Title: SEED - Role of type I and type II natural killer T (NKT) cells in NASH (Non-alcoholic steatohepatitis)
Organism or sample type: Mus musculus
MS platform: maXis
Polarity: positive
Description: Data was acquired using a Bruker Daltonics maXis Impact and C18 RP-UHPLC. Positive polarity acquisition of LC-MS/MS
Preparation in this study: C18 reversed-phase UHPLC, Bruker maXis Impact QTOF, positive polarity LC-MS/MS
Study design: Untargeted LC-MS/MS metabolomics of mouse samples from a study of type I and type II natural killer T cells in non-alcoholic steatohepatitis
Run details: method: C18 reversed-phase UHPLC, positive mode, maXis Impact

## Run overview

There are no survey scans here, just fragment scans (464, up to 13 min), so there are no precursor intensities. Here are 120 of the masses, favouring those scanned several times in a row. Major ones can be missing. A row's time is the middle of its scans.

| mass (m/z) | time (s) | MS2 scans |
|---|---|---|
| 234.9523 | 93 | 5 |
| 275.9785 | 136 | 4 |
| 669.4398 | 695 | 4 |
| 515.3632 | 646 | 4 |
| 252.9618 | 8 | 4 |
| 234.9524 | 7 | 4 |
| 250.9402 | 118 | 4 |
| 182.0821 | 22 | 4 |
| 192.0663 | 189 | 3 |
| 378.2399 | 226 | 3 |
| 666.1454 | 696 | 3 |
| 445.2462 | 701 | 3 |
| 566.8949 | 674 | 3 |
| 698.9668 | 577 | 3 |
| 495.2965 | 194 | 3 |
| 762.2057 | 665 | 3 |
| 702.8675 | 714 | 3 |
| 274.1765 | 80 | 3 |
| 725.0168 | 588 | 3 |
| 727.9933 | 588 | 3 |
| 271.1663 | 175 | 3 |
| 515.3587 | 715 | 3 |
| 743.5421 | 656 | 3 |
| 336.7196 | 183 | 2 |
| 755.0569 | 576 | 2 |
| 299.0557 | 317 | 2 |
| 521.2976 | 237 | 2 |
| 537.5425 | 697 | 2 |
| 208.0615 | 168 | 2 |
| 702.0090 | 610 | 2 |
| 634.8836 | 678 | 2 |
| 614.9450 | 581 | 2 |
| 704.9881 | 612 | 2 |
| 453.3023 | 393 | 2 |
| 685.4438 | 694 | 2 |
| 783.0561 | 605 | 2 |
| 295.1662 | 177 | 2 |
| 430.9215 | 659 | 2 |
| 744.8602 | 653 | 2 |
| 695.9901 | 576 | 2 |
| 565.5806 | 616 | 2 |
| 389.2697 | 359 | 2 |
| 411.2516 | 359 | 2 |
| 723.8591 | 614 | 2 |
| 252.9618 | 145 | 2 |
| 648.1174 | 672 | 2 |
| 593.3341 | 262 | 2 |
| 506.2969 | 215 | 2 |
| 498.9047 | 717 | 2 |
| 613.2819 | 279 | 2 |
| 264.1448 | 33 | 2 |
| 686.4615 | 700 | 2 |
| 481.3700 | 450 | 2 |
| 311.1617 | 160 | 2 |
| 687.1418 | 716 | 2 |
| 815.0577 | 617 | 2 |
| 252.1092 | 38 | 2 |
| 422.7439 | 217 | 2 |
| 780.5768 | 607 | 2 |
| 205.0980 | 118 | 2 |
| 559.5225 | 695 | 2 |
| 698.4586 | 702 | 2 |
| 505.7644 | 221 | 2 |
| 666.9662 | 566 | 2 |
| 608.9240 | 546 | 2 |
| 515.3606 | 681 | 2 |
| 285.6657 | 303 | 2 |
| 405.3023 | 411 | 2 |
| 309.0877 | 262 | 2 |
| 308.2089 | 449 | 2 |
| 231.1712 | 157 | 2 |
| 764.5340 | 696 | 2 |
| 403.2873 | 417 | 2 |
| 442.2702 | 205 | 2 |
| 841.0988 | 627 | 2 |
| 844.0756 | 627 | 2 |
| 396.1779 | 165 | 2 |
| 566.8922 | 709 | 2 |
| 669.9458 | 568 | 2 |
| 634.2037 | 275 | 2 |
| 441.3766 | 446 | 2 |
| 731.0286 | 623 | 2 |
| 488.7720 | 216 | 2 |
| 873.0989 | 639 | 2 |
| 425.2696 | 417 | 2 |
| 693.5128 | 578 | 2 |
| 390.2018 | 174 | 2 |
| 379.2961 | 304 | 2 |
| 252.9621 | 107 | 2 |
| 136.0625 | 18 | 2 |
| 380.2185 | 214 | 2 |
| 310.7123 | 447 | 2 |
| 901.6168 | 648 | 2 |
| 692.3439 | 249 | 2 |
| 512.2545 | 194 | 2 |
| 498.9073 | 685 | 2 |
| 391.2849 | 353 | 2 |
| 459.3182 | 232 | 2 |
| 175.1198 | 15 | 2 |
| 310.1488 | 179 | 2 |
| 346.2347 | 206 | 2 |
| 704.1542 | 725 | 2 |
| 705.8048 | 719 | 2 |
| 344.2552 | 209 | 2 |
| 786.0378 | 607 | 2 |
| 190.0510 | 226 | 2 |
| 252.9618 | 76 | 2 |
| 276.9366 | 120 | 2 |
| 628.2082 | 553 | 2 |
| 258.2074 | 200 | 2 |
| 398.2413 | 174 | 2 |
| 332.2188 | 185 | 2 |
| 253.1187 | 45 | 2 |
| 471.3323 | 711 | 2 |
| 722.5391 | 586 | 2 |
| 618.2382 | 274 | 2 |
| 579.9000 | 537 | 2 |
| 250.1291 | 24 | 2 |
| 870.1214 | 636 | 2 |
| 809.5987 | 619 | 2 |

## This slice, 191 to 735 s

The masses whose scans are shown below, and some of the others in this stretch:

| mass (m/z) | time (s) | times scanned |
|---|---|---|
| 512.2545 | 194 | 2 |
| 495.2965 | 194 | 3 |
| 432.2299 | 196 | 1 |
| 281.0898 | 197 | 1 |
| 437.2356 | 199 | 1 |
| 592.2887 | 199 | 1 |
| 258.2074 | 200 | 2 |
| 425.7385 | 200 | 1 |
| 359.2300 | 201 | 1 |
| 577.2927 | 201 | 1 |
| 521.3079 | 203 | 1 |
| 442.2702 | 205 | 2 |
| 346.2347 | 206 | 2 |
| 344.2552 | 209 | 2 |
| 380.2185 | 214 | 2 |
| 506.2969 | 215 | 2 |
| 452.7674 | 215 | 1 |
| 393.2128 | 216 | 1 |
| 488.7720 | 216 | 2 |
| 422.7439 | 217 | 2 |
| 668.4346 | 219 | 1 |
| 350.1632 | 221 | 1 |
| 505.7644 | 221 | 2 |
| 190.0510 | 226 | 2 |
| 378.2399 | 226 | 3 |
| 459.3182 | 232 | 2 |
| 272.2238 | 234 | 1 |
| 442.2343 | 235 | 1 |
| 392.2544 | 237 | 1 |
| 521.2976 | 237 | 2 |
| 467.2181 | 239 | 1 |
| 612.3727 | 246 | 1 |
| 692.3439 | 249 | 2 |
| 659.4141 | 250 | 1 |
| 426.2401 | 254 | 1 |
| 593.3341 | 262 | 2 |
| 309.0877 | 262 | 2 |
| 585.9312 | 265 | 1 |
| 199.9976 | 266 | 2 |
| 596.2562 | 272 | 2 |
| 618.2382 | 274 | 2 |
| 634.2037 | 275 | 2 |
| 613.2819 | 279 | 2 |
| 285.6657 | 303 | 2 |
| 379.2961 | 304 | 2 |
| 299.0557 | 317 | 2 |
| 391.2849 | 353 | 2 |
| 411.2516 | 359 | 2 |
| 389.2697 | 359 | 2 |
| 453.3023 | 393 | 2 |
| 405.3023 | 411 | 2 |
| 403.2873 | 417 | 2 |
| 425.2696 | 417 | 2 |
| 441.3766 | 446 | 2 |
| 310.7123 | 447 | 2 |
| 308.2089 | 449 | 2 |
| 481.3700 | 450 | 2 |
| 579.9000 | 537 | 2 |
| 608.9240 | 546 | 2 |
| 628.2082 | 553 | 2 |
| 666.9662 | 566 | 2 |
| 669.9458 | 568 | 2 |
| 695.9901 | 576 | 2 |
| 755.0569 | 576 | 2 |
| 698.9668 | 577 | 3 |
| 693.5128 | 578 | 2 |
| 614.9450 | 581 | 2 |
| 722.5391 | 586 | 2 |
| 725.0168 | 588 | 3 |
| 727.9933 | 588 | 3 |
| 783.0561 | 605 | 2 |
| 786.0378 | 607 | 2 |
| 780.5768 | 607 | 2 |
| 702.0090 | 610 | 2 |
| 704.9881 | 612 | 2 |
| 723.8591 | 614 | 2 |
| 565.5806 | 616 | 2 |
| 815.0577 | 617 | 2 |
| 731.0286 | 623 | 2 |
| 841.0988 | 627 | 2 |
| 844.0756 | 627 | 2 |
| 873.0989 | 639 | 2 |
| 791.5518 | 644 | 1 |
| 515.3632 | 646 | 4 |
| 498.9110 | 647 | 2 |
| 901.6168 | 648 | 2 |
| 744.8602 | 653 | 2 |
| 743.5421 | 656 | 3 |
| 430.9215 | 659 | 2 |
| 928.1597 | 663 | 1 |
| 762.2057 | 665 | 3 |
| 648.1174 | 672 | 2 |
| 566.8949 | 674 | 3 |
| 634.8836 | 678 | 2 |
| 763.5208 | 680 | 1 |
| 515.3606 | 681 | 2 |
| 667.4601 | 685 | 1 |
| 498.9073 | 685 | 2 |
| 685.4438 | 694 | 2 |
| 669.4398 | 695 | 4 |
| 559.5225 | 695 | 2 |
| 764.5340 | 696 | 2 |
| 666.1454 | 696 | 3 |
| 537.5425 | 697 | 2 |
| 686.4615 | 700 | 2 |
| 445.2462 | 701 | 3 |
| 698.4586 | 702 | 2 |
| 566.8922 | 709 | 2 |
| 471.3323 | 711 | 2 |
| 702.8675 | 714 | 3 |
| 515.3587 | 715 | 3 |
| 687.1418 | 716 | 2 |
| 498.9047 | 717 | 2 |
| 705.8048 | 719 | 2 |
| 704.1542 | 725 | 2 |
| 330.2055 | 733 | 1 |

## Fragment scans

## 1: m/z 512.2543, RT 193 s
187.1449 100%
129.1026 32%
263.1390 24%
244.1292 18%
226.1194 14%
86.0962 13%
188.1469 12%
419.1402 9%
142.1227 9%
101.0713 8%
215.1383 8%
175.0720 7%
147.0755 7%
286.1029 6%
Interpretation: By mass alone: 101.0713 C4H9N2O+, 86.0962 C5H12N+.

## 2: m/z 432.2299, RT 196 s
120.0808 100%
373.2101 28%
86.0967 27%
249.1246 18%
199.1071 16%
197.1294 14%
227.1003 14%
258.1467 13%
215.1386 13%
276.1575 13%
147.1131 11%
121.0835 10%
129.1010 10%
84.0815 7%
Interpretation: By mass alone: 147.1131 C6H15N2O2+, 120.0808 C8H10N+, 86.0967 C5H12N+, 84.0815 C5H10N+. Often a marker: 120.0808 (phenylalanine immonium), 86.0967 (leucine or isoleucine immonium); isomers are possible.

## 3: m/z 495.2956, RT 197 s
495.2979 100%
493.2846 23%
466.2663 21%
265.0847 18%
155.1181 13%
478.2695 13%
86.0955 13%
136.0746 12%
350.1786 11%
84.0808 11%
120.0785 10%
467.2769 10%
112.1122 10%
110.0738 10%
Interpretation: Tentative composition C28H39N4O4+. This scan alone may not settle the call.
Annotated peaks: 495.2979 C28H39N4O4+ (precursor) | 478.2695 C28H36N3O4+ loss of NH3 | 467.2769 C27H37N3O4+• | 350.1786 C25H22N2+• | 265.0847 C15H11N3O2+• | 155.1181 C8H15N2O+ | 136.0746 C6H8N4+• | 112.1122 C7H14N+ | 84.0808 C5H10N+

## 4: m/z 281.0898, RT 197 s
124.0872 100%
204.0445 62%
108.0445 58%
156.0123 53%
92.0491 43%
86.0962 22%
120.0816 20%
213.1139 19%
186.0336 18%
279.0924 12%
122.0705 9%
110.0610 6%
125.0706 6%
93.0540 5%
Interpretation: By mass alone: 120.0816 C8H10N+, 110.0610 C6H8NO+, 92.0491 C6H6N+, 86.0962 C5H12N+. Often a marker: 120.0816 (phenylalanine immonium), 86.0962 (leucine or isoleucine immonium); isomers are possible.

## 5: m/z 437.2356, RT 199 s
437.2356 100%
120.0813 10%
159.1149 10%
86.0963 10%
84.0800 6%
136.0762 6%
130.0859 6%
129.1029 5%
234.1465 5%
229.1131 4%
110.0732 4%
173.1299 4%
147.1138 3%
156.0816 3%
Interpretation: By mass alone: 156.0816 C11H10N+, 129.1029 C6H13N2O+, 120.0813 C8H10N+, 86.0963 C5H12N+. Often a marker: 120.0813 (phenylalanine immonium), 86.0963 (leucine or isoleucine immonium); isomers are possible.

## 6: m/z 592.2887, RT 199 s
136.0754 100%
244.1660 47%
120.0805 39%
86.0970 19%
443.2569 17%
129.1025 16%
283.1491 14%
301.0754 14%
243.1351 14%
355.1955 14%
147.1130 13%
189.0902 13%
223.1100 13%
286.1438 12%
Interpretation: By mass alone: 147.1130 C6H15N2O2+, 120.0805 C8H10N+, 86.0970 C5H12N+. Often a marker: 120.0805 (phenylalanine immonium); isomers are possible.

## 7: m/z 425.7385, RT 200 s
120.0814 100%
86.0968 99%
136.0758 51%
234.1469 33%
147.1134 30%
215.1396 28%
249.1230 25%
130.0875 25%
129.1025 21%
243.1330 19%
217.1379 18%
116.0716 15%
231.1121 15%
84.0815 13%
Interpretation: By mass alone: 147.1134 C6H15N2O2+, 130.0875 C6H12NO2+, 120.0814 C8H10N+, 116.0716 C5H10NO2+, 86.0968 C5H12N+, 84.0815 C5H10N+. Often a marker: 120.0814 (phenylalanine immonium), 86.0968 (leucine or isoleucine immonium); isomers are possible.

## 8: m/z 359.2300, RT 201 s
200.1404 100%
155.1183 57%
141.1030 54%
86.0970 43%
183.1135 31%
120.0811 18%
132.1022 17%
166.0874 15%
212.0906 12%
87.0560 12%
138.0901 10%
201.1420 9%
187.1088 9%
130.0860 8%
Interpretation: Ion C16H31N4O5+, likely [M+H]+ of C16H30N4O5; structure open.
Annotated peaks: 212.0906 C8H12N4O3+• | 200.1404 C9H18N3O2+ loss of C7H13NO3 | 187.1088 C8H15N2O3+ loss of C8H16N2O2 | 183.1135 C9H15N2O2+ loss of C7H16N2O3 | 166.0874 C9H12NO2+ loss of C7H19N3O3 | 155.1183 C8H15N2O+ | 141.1030 C7H13N2O+ | 132.1022 C6H14NO2+ | 130.0860 C6H12NO2+ | 120.0811 C8H10N+ | 87.0560 C3H7N2O+ | 86.0970 C5H12N+

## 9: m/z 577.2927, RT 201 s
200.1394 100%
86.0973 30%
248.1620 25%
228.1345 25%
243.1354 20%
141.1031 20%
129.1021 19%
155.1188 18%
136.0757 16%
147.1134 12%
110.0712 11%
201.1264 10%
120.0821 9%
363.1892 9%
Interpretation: By mass alone: 155.1188 C8H15N2O+, 147.1134 C6H15N2O2+, 141.1031 C7H13N2O+, 120.0821 C8H10N+, 110.0712 C5H8N3+, 86.0973 C5H12N+. Often a marker: 86.0973 (leucine or isoleucine immonium); isomers are possible.

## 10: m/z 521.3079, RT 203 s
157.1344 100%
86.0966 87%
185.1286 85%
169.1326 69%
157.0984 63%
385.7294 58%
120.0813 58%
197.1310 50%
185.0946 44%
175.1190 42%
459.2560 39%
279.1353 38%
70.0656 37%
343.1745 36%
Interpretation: By mass alone: 157.1344 C8H17N2O+, 120.0813 C8H10N+, 86.0966 C5H12N+, 70.0656 C4H8N+. Often a marker: 120.0813 (phenylalanine immonium), 86.0966 (leucine or isoleucine immonium), 70.0656 (proline immonium); isomers are possible.

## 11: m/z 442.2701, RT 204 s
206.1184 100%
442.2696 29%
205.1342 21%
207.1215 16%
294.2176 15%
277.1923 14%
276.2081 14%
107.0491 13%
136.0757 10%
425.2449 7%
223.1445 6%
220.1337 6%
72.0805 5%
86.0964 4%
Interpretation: Ion C25H36N3O4+, likely [M+H]+ of C25H35N3O4; structure open.
Annotated peaks: 442.2696 C25H36N3O4+ (precursor) | 425.2449 C25H33N2O4+ loss of NH3 | 294.2176 C16H28N3O2+ loss of C9H8O2 | 277.1923 C16H25N2O2+ loss of C9H11NO2 | 276.2081 C16H26N3O+ loss of C9H10O3 | 223.1445 C12H19N2O2+ | 220.1337 C13H18NO2+ | 206.1184 C12H16NO2+ | 205.1342 C12H17N2O+ | 136.0757 C8H10NO+ | 107.0491 C7H7O+ | 86.0964 C5H12N+ | 72.0805 C4H10N+
Ranked candidates for C25H35N3O4 [M+H]+: NCCCCN(CCCNC(=O)CCc1ccc(O)cc1)C(=O)CCc1ccc(O)cc1 (in silico) 11% | O=C(CCc1ccc(O)cc1)NCCCCNCCCNC(=O)CCc1ccc(O)cc1 (in silico) 5% | other 84%

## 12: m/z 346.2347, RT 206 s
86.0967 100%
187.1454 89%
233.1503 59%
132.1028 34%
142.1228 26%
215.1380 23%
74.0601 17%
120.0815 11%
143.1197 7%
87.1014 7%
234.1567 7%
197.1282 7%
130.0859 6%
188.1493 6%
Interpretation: Ion C16H32N3O5+, likely [M+H]+ of C16H31N3O5; structure open.
Annotated peaks: 233.1503 C10H21N2O4+ loss of C6H11NO | 197.1282 C10H17N2O2+ loss of C6H15NO3 | 187.1454 C9H19N2O2+ loss of C7H13NO3 | 142.1228 C8H16NO+ | 132.1028 C6H14NO2+ | 130.0859 C6H12NO2+ | 120.0815 C8H10N+ | 86.0967 C5H12N+ | 74.0601 C3H8NO+
Ranked candidates for C16H31N3O5 [M+H]+: Thr-Ile-Ile, CCC(C)C(NC(=O)C(NC(=O)C(N)C(C)O)C(C)CC)C(=O)O 13% | Thr-Ile-Leu, CCC(C)C(NC(=O)C(N)C(C)O)C(=O)NC(CC(C)C)C(=O)O 7% | Thr-Leu-Ile, CCC(C)C(NC(=O)C(CC(C)C)NC(=O)C(N)C(C)O)C(=O)O 5% | other 75%

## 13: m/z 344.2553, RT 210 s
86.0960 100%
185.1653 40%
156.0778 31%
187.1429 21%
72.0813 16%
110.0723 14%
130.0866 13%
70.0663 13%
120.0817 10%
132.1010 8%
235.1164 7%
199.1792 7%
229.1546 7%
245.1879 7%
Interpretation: Ion C17H34N3O4+, likely [M+H]+ of C17H33N3O4; structure open.
Annotated peaks: 245.1879 C12H25N2O3+ loss of C5H9NO | 229.1546 C11H21N2O3+ loss of C6H13NO | 185.1653 C10H21N2O+ loss of C7H13NO3 | 156.0778 C6H10N3O2+ loss of C11H24O2 | 130.0866 C6H12NO2+ | 120.0817 C8H10N+ | 110.0723 C5H8N3+ | 86.0960 C5H12N+ | 72.0813 C4H10N+ | 70.0663 C4H8N+
Ranked candidates for C17H33N3O4 [M+H]+: Val-Ile-Ile, CCC(C)C(NC(=O)C(NC(=O)C(N)C(C)C)C(C)CC)C(=O)O 6% | Val-Ile-Leu, CCC(C)C(NC(=O)C(N)C(C)C)C(=O)NC(CC(C)C)C(=O)O 4% | Val-Leu-Ile, CCC(C)C(NC(=O)C(CC(C)C)NC(=O)C(N)C(C)C)C(=O)O 3% | other 87%

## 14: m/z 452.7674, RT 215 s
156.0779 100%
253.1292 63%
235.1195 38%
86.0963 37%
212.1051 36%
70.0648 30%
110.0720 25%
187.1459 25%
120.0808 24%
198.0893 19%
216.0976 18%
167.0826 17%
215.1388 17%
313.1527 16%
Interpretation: By mass alone: 120.0808 C8H10N+, 86.0963 C5H12N+, 70.0648 C4H8N+. Often a marker: 120.0808 (phenylalanine immonium), 86.0963 (leucine or isoleucine immonium), 70.0648 (proline immonium); isomers are possible.

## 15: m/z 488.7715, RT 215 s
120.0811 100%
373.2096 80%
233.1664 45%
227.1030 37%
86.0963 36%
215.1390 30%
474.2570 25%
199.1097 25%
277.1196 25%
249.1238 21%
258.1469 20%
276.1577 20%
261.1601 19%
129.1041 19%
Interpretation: By mass alone: 120.0811 C8H10N+, 86.0963 C5H12N+. Often a marker: 120.0811 (phenylalanine immonium), 86.0963 (leucine or isoleucine immonium); isomers are possible.

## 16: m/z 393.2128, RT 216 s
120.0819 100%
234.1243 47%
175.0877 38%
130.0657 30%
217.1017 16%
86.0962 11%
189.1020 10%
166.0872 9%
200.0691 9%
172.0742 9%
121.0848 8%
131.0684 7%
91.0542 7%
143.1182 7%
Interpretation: [M+H]+ of C19H28N4O5; a weak lead is Asn-Phe-Leu, CC(C)CC(NC(=O)C(Cc1ccccc1)NC(=O)C(N)CC(N)=O)C(=O)O or something close to it.
Annotated peaks: 234.1243 C12H16N3O2+ loss of C7H13NO3 | 217.1017 C17H13+ | 189.1020 C11H13N2O+ | 175.0877 C10H11N2O+ | 166.0872 C9H12NO2+ | 143.1182 C7H15N2O+ | 130.0657 C9H8N+ | 120.0819 C8H10N+ | 91.0542 C7H7+ | 86.0962 C5H12N+
Ranked candidates for C19H28N4O5 [M+H]+: Asn-Phe-Leu, CC(C)CC(NC(=O)C(Cc1ccccc1)NC(=O)C(N)CC(N)=O)C(=O)O 32% | Asn-Phe-Ile, CCC(C)C(NC(=O)C(Cc1ccccc1)NC(=O)C(N)CC(N)=O)C(=O)O 9% | other 59%

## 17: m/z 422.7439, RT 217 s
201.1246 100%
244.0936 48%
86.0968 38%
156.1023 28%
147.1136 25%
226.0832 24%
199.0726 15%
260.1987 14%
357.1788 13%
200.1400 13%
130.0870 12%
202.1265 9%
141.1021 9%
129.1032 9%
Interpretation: By mass alone: 130.0870 C6H12NO2+, 129.1032 C6H13N2O+, 86.0968 C5H12N+. Often a marker: 86.0968 (leucine or isoleucine immonium); isomers are possible.

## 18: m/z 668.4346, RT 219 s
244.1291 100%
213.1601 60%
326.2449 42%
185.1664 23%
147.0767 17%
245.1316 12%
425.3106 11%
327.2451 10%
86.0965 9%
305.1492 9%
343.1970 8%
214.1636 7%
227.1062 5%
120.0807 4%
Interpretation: Ion C32H58N7O8+, likely [M+H]+ of C32H57N7O8; structure open.
Annotated peaks: 327.2451 C21H31N2O+ | 326.2449 C17H32N3O3+ | 244.1291 C10H18N3O4+ | 213.1601 C11H21N2O2+ | 185.1664 C10H21N2O+ | 147.0767 C5H11N2O3+ | 120.0807 C8H10N+ | 86.0965 C5H12N+

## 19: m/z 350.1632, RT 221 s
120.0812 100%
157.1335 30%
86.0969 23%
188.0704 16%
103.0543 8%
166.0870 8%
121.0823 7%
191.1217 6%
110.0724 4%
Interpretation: By mass alone: 120.0812 C8H10N+, 103.0543 C8H7+, 86.0969 C5H12N+. Often a marker: 120.0812 (phenylalanine immonium), 86.0969 (leucine or isoleucine immonium); isomers are possible.

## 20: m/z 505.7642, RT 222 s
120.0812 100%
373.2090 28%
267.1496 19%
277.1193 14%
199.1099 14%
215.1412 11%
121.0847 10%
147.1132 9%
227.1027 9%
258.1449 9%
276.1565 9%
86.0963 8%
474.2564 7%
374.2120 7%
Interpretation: By mass alone: 147.1132 C6H15N2O2+, 120.0812 C8H10N+, 86.0963 C5H12N+. Often a marker: 120.0812 (phenylalanine immonium); isomers are possible.

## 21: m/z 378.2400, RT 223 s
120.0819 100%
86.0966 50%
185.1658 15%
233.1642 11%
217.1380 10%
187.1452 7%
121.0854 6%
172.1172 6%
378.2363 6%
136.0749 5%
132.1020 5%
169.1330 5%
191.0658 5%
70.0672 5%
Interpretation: Ion C20H32N3O4+, likely [M+H]+ of C20H31N3O4; structure open. Likely class: Polypeptides.
Annotated peaks: 378.2363 C20H32N3O4+ (precursor) | 187.1452 C9H19N2O2+ loss of C11H13NO2 | 185.1658 C10H21N2O+ loss of C10H11NO3 | 132.1020 C6H14NO2+ | 120.0819 C8H10N+ | 86.0966 C5H12N+
Ranked candidates for C20H31N3O4 [M+H]+: Val-Leu-Phe, CC(C)CC(NC(=O)C(N)C(C)C)C(=O)NC(Cc1ccccc1)C(=O)O 19% | Val-Ile-Phe, CCC(C)C(NC(=O)C(N)C(C)C)C(=O)NC(Cc1ccccc1)C(=O)O 8% | other 73%

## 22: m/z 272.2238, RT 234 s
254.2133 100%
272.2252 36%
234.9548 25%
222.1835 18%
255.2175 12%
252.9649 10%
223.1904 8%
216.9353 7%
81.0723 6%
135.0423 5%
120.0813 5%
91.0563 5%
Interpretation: Formula candidates: C15H30NO3+, score 0.84. The first would be C15H29NO3 as [M+H]+. Assuming C15H30NO3+: assigned product ions: 254.2133 C15H28NO2+, 120.0813 C8H10N+. Neutral losses: H2O to 254.2133.

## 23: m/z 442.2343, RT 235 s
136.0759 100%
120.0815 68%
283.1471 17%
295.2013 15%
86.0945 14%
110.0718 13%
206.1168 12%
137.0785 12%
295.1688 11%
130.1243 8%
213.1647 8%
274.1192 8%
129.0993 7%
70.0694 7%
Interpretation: Ion C24H32N3O5+, likely [M+H]+ of C24H31N3O5; structure open. Likely class: Carboxylic acids and derivatives.
Annotated peaks: 295.2013 C16H27N2O3+ loss of C8H5NO2 | 274.1192 C14H16N3O3+ loss of C10H16O2 | 213.1647 C16H21+ | 136.0759 C8H10NO+ | 120.0815 C8H10N+ | 110.0718 C5H8N3+
Ranked candidates for C24H31N3O5 [M+H]+: Tyr-Phe-Leu, CC(C)CC(NC(=O)C(Cc1ccccc1)NC(=O)C(N)Cc1ccc(O)cc1)C(=O)O 9% | Phe-Tyr-Leu, CC(C)CC(NC(=O)C(Cc1ccc(O)cc1)NC(=O)C(N)Cc1ccccc1)C(=O)O 8% | Phe-Tyr-Ile, CCC(C)C(NC(=O)C(Cc1ccc(O)cc1)NC(=O)C(N)Cc1ccccc1)C(=O)O 6% | Tyr-Phe-Ile, CCC(C)C(NC(=O)C(Cc1ccccc1)NC(=O)C(N)Cc1ccc(O)cc1)C(=O)O 4% | other 73%

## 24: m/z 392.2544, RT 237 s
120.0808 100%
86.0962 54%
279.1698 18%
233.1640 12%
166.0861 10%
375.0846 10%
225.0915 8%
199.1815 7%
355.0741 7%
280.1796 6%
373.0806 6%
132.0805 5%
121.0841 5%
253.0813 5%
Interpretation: Ion C21H34N3O4+, likely [M+H]+ of C21H33N3O4; structure open.
Annotated peaks: 279.1698 C15H23N2O3+ loss of C6H11NO | 199.1815 C11H23N2O+ loss of C10H11NO3 | 166.0861 C9H12NO2+ | 132.0805 C9H10N+ | 120.0808 C8H10N+ | 86.0962 C5H12N+
Ranked candidates for C21H33N3O4 [M+H]+: Leu-Leu-Phe, CC(C)CC(N)C(=O)NC(CC(C)C)C(=O)NC(Cc1ccccc1)C(=O)O 23% | Ile-Leu-Phe, CCC(C)C(N)C(=O)NC(CC(C)C)C(=O)NC(Cc1ccccc1)C(=O)O 4% | Leu-Ile-Phe, CCC(C)C(NC(=O)C(N)CC(C)C)C(=O)NC(Cc1ccccc1)C(=O)O 3% | other 70%

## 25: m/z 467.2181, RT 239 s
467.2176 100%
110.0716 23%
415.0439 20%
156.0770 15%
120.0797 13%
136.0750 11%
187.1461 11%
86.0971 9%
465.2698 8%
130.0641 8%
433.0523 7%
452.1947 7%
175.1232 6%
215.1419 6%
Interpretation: Tentative composition C24H32N2NaO6+. This ion alone may not settle the call.

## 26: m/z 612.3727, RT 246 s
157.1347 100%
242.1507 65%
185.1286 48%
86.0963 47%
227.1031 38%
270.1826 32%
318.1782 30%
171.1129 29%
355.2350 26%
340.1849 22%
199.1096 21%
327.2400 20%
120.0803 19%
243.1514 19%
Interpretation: By mass alone: 157.1347 C8H17N2O+, 86.0963 C5H12N+. Often a marker: 86.0963 (leucine or isoleucine immonium); isomers are possible.

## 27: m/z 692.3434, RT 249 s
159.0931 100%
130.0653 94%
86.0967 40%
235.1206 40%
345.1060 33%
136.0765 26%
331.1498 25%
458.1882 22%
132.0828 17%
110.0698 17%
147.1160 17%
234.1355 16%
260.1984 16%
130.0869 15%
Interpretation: By mass alone: 136.0765 C8H10NO+, 130.0653 C9H8N+, 86.0967 C5H12N+. Often a marker: 136.0765 (tyrosine immonium), 130.0653 (indole methylene), 86.0967 (leucine or isoleucine immonium); isomers are possible.

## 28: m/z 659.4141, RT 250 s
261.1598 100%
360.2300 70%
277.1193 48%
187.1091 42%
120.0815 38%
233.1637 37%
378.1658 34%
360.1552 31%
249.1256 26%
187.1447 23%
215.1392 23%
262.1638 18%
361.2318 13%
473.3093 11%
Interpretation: By mass alone: 120.0815 C8H10N+. Often a marker: 120.0815 (phenylalanine immonium); isomers are possible.

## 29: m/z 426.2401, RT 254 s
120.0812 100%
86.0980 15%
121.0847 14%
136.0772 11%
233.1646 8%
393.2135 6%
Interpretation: Ion C24H32N3O4+, likely [M+H]+ of C24H31N3O4; structure open.
Annotated peaks: 233.1646 C14H21N2O+ loss of C10H11NO3 | 136.0772 C8H10NO+ | 120.0812 C8H10N+
Ranked candidates for C24H31N3O4 [M+H]+: Phe-Leu-Phe, CC(C)CC(NC(=O)C(N)Cc1ccccc1)C(=O)NC(Cc1ccccc1)C(=O)O 25% | Leu-Phe-Phe, CC(C)CC(N)C(=O)NC(Cc1ccccc1)C(=O)NC(Cc1ccccc1)C(=O)O 14% | Phe-Phe-Leu, CC(C)CC(NC(=O)C(Cc1ccccc1)NC(=O)C(N)Cc1ccccc1)C(=O)O 4% | Phe-Ile-Phe, CCC(C)C(NC(=O)C(N)Cc1ccccc1)C(=O)NC(Cc1ccccc1)C(=O)O 3% | other 54%

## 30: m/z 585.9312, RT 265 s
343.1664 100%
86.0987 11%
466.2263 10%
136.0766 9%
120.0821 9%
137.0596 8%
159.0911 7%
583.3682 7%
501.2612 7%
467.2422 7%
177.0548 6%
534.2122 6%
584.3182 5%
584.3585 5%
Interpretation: By mass alone: 136.0766 C8H10NO+, 120.0821 C8H10N+.

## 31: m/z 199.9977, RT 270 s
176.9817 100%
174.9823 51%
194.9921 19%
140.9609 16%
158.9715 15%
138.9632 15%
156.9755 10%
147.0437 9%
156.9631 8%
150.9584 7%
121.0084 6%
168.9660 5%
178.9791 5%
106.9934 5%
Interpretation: Likely inorganic or metal-containing ion.

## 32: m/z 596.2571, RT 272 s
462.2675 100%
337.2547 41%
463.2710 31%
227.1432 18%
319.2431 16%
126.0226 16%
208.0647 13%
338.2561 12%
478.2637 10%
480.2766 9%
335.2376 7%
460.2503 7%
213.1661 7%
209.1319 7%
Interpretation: [M+H]+ of C26H45NO10S2; a weak lead is 3-Sulfocholyltaurine, CC(CCC(=O)NCCS(=O)(=O)O)C1CCC2C3C(O)CC4CC(OS(=O)(=O)O)CCC4(C)C3CC(O)C12C or something close to it.
Annotated peaks: 478.2637 C22H40NO10+ loss of C4H6S2 | 337.2547 C24H33O+ | 335.2376 C24H31O+ | 319.2431 C24H31+ | 227.1432 C16H19O+ | 208.0647 C7H14NO4S+ | 126.0226 C2H8NO3S+
Ranked candidates for C26H45NO10S2 [M+H]+: 3-Sulfocholyltaurine, CC(CCC(=O)NCCS(=O)(=O)O)C1CCC2C3C(O)CC4CC(OS(=O)(=O)O)CCC4(C)C3CC(O)C12C 40% | CC(CCC(=O)NCCS(=O)(=O)O)C1CCC2C3C(OS(=O)(=O)O)CC4CC(O)CCC4(C)C3CC(O)C12C 13% | CC(CCC(=O)NCCS(=O)(=O)O)C1CCC2C3C(OS(=O)(=O)O)C(O)C4CC(O)CCC4(C)C3CCC12C 6% | other 41%

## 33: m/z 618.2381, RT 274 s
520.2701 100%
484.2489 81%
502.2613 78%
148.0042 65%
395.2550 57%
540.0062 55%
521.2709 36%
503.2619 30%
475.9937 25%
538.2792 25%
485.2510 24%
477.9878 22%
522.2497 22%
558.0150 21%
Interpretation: Elutes with scan 32, and the two masses fit one molecule, C26H45NO10S2, as [M+H]+ there and [M+Na]+ here. That would make the ion C26H45NNaO10S2+.
Annotated peaks: 538.2792 C26H43NaO10+• | 522.2497 C25H41NNaO7S+ loss of CH4O3S | 520.2701 C26H43NNaO6S+ loss of H2O4S
Ranked candidates for C26H45NO10S2 [M+Na]+: 3-Sulfocholyltaurine, CC(CCC(=O)NCCS(=O)(=O)O)C1CCC2C3C(O)CC4CC(OS(=O)(=O)O)CCC4(C)C3CC(O)C12C 20% | other 80%

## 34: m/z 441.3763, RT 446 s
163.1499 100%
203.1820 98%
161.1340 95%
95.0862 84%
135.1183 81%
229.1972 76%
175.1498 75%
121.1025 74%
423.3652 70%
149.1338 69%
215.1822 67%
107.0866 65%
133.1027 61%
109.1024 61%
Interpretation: The ion is C30H49O2+. Likely class: Prenol lipids.
Annotated peaks: 423.3652 C30H47O+ loss of H2O | 229.1972 C17H25+ | 175.1498 C13H19+ | 161.1340 C12H17+ | 149.1338 C11H17+ | 135.1183 C10H15+ | 121.1025 C9H13+ | 109.1024 C8H13+ | 107.0866 C8H11+ | 95.0862 C7H11+

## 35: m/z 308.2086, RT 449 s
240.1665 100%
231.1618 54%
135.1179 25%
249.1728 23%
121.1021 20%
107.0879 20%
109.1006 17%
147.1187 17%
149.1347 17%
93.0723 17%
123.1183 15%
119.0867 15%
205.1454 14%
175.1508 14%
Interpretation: Not annotated.

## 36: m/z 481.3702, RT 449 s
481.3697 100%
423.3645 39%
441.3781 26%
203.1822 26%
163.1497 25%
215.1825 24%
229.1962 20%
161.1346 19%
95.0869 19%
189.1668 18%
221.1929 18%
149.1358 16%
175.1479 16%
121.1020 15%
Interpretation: By mass alone: 163.1497 C12H19+, 121.1020 C9H13+, 95.0869 C7H11+.

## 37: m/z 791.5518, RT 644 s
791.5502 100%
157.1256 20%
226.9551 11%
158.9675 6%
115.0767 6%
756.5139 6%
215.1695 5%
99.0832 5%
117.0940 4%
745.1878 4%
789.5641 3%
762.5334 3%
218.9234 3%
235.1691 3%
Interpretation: Neutral losses: H2O + NH3 to 756.5139. By mass alone: 115.0767 C6H11O2+.

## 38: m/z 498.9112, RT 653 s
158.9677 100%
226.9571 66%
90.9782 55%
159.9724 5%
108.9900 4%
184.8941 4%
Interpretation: Likely inorganic or metal-containing ion.

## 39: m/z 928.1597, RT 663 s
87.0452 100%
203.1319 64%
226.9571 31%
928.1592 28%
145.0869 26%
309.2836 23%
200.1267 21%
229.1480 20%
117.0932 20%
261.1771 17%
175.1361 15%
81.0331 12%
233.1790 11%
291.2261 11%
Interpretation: By mass alone: 145.0869 C7H13O3+, 87.0452 C4H7O2+.

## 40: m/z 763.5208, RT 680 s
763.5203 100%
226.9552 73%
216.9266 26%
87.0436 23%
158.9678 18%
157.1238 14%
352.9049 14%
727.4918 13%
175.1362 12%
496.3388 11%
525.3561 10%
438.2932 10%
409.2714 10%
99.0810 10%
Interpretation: By mass alone: 157.1238 C9H17O2+, 99.0810 C6H11O+, 87.0436 C4H7O2+.

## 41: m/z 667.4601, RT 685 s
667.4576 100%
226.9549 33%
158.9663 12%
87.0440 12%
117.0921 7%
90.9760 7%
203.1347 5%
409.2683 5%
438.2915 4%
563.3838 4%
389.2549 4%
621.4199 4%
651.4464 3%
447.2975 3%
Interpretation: Neutral losses: C2H6O to 621.4199. By mass alone: 117.0921 C6H13O2+, 87.0440 C4H7O2+.

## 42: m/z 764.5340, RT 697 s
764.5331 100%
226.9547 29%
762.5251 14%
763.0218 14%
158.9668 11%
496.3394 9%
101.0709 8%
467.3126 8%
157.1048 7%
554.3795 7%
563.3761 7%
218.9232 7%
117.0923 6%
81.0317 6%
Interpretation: By mass alone: 117.0923 C6H13O2+, 101.0709 C4H9N2O+.

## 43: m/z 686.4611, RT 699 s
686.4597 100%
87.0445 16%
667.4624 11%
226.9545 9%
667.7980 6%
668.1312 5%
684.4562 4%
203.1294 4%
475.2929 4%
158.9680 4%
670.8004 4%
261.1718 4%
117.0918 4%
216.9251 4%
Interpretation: By mass alone: 117.0918 C6H13O2+, 87.0445 C4H7O2+.

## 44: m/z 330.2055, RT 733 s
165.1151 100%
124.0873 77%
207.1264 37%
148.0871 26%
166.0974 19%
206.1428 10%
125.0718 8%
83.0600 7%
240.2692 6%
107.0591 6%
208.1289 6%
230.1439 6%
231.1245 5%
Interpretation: By mass alone: 166.0974 C8H12N3O+, 125.0718 C6H9N2O+, 83.0600 C4H7N2+.

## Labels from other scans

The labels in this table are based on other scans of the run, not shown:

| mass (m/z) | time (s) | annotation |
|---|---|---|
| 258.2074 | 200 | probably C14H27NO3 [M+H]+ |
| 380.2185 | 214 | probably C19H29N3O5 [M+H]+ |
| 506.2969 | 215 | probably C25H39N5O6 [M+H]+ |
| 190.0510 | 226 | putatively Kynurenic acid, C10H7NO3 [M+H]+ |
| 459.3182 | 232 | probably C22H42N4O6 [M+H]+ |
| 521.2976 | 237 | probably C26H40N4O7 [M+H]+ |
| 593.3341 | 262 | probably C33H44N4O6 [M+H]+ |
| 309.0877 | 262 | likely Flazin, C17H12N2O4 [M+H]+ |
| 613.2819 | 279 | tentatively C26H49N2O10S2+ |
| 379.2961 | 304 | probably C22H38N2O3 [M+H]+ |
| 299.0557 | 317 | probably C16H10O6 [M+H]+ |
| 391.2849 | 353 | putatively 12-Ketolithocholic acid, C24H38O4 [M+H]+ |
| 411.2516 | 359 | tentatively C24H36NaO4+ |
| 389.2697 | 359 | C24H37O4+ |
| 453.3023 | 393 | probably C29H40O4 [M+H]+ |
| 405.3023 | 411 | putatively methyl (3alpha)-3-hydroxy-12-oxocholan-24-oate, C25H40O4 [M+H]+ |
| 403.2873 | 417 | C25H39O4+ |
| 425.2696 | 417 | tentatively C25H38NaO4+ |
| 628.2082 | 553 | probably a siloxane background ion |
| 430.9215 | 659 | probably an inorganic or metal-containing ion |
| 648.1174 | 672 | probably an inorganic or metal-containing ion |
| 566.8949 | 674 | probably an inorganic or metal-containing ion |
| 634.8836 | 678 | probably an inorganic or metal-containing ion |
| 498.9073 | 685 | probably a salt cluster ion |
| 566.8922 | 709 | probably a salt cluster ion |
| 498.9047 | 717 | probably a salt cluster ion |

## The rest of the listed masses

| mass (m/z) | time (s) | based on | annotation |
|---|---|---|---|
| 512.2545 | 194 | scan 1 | unlabelled |
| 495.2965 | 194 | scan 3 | tentatively C28H39N4O4+ |
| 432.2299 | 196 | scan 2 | unlabelled |
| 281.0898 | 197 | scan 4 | unlabelled |
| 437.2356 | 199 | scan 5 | unlabelled |
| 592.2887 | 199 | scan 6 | unlabelled |
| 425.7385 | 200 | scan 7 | unlabelled |
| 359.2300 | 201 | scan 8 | probably C16H30N4O5 [M+H]+ |
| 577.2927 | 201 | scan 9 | unlabelled |
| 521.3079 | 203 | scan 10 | unlabelled |
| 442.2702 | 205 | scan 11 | probably C25H35N3O4 [M+H]+ |
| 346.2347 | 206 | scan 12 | probably C16H31N3O5 [M+H]+ |
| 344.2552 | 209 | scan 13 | probably C17H33N3O4 [M+H]+ |
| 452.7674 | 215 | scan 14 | unlabelled |
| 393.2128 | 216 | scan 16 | tentatively Asn-Phe-Leu or an isomer, C19H28N4O5 [M+H]+ |
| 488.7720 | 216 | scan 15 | unlabelled |
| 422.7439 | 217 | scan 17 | unlabelled |
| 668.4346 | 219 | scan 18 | probably C32H57N7O8 [M+H]+ |
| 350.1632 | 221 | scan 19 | unlabelled |
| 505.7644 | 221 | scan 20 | unlabelled |
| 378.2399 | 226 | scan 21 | probably C20H31N3O4 [M+H]+ |
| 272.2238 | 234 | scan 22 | unlabelled |
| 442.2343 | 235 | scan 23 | probably C24H31N3O5 [M+H]+ |
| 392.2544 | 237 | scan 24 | probably C21H33N3O4 [M+H]+ |
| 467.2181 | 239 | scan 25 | tentatively C24H32N2NaO6+ |
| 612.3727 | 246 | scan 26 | unlabelled |
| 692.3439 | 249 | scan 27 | unlabelled |
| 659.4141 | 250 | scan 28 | unlabelled |
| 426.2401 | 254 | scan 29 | probably C24H31N3O4 [M+H]+ |
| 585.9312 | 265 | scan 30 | unlabelled |
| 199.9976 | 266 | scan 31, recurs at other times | probably an inorganic or metal-containing ion (perhaps background, or a peak's tail) |
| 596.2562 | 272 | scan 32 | tentatively 3-Sulfocholyltaurine or an isomer, C26H45NO10S2 [M+H]+ |
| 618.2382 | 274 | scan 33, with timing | probably [M+Na]+ of the molecule that gives 596.2562 (tentatively 3-Sulfocholyltaurine or an isomer) |
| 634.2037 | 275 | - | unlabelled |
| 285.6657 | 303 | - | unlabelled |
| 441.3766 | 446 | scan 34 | C30H49O2+ |
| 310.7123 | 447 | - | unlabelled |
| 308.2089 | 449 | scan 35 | unlabelled |
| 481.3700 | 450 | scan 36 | unlabelled |
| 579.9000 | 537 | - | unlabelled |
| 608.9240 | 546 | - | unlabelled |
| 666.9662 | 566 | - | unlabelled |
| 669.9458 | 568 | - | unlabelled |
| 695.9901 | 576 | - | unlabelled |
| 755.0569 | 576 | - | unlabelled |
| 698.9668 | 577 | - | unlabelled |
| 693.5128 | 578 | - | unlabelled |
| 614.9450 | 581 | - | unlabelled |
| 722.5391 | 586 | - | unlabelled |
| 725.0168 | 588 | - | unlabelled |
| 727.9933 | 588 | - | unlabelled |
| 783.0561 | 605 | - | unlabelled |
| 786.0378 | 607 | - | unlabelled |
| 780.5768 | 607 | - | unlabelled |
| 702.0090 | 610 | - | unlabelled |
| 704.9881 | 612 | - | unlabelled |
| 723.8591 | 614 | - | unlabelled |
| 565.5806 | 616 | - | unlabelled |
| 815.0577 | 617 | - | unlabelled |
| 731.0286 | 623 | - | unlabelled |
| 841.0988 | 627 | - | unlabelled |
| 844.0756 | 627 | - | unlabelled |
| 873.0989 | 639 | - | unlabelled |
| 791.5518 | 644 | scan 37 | unlabelled |
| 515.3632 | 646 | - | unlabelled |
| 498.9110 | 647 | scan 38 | probably an inorganic or metal-containing ion |
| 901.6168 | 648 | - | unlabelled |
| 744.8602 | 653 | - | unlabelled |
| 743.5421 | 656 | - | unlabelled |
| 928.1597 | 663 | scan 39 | unlabelled |
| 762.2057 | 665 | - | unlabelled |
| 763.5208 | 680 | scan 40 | unlabelled |
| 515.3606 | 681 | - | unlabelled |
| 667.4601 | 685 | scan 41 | unlabelled |
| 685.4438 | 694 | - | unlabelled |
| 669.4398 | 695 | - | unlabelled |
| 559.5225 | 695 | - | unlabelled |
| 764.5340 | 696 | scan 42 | unlabelled |
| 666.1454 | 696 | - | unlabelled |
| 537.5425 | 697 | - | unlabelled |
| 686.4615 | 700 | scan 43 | unlabelled |
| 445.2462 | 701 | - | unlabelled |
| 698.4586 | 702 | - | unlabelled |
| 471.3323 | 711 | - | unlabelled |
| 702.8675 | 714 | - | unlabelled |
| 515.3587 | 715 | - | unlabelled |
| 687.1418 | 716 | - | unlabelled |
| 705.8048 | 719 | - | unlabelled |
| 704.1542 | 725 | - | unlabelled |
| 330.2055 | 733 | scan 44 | unlabelled |

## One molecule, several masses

- At 272 s, 2 masses probably come from one molecule, tentatively 3-Sulfocholyltaurine or an isomer (C26H45NO10S2): 596.2562 [M+H]+ and 618.2382 [M+Na]+.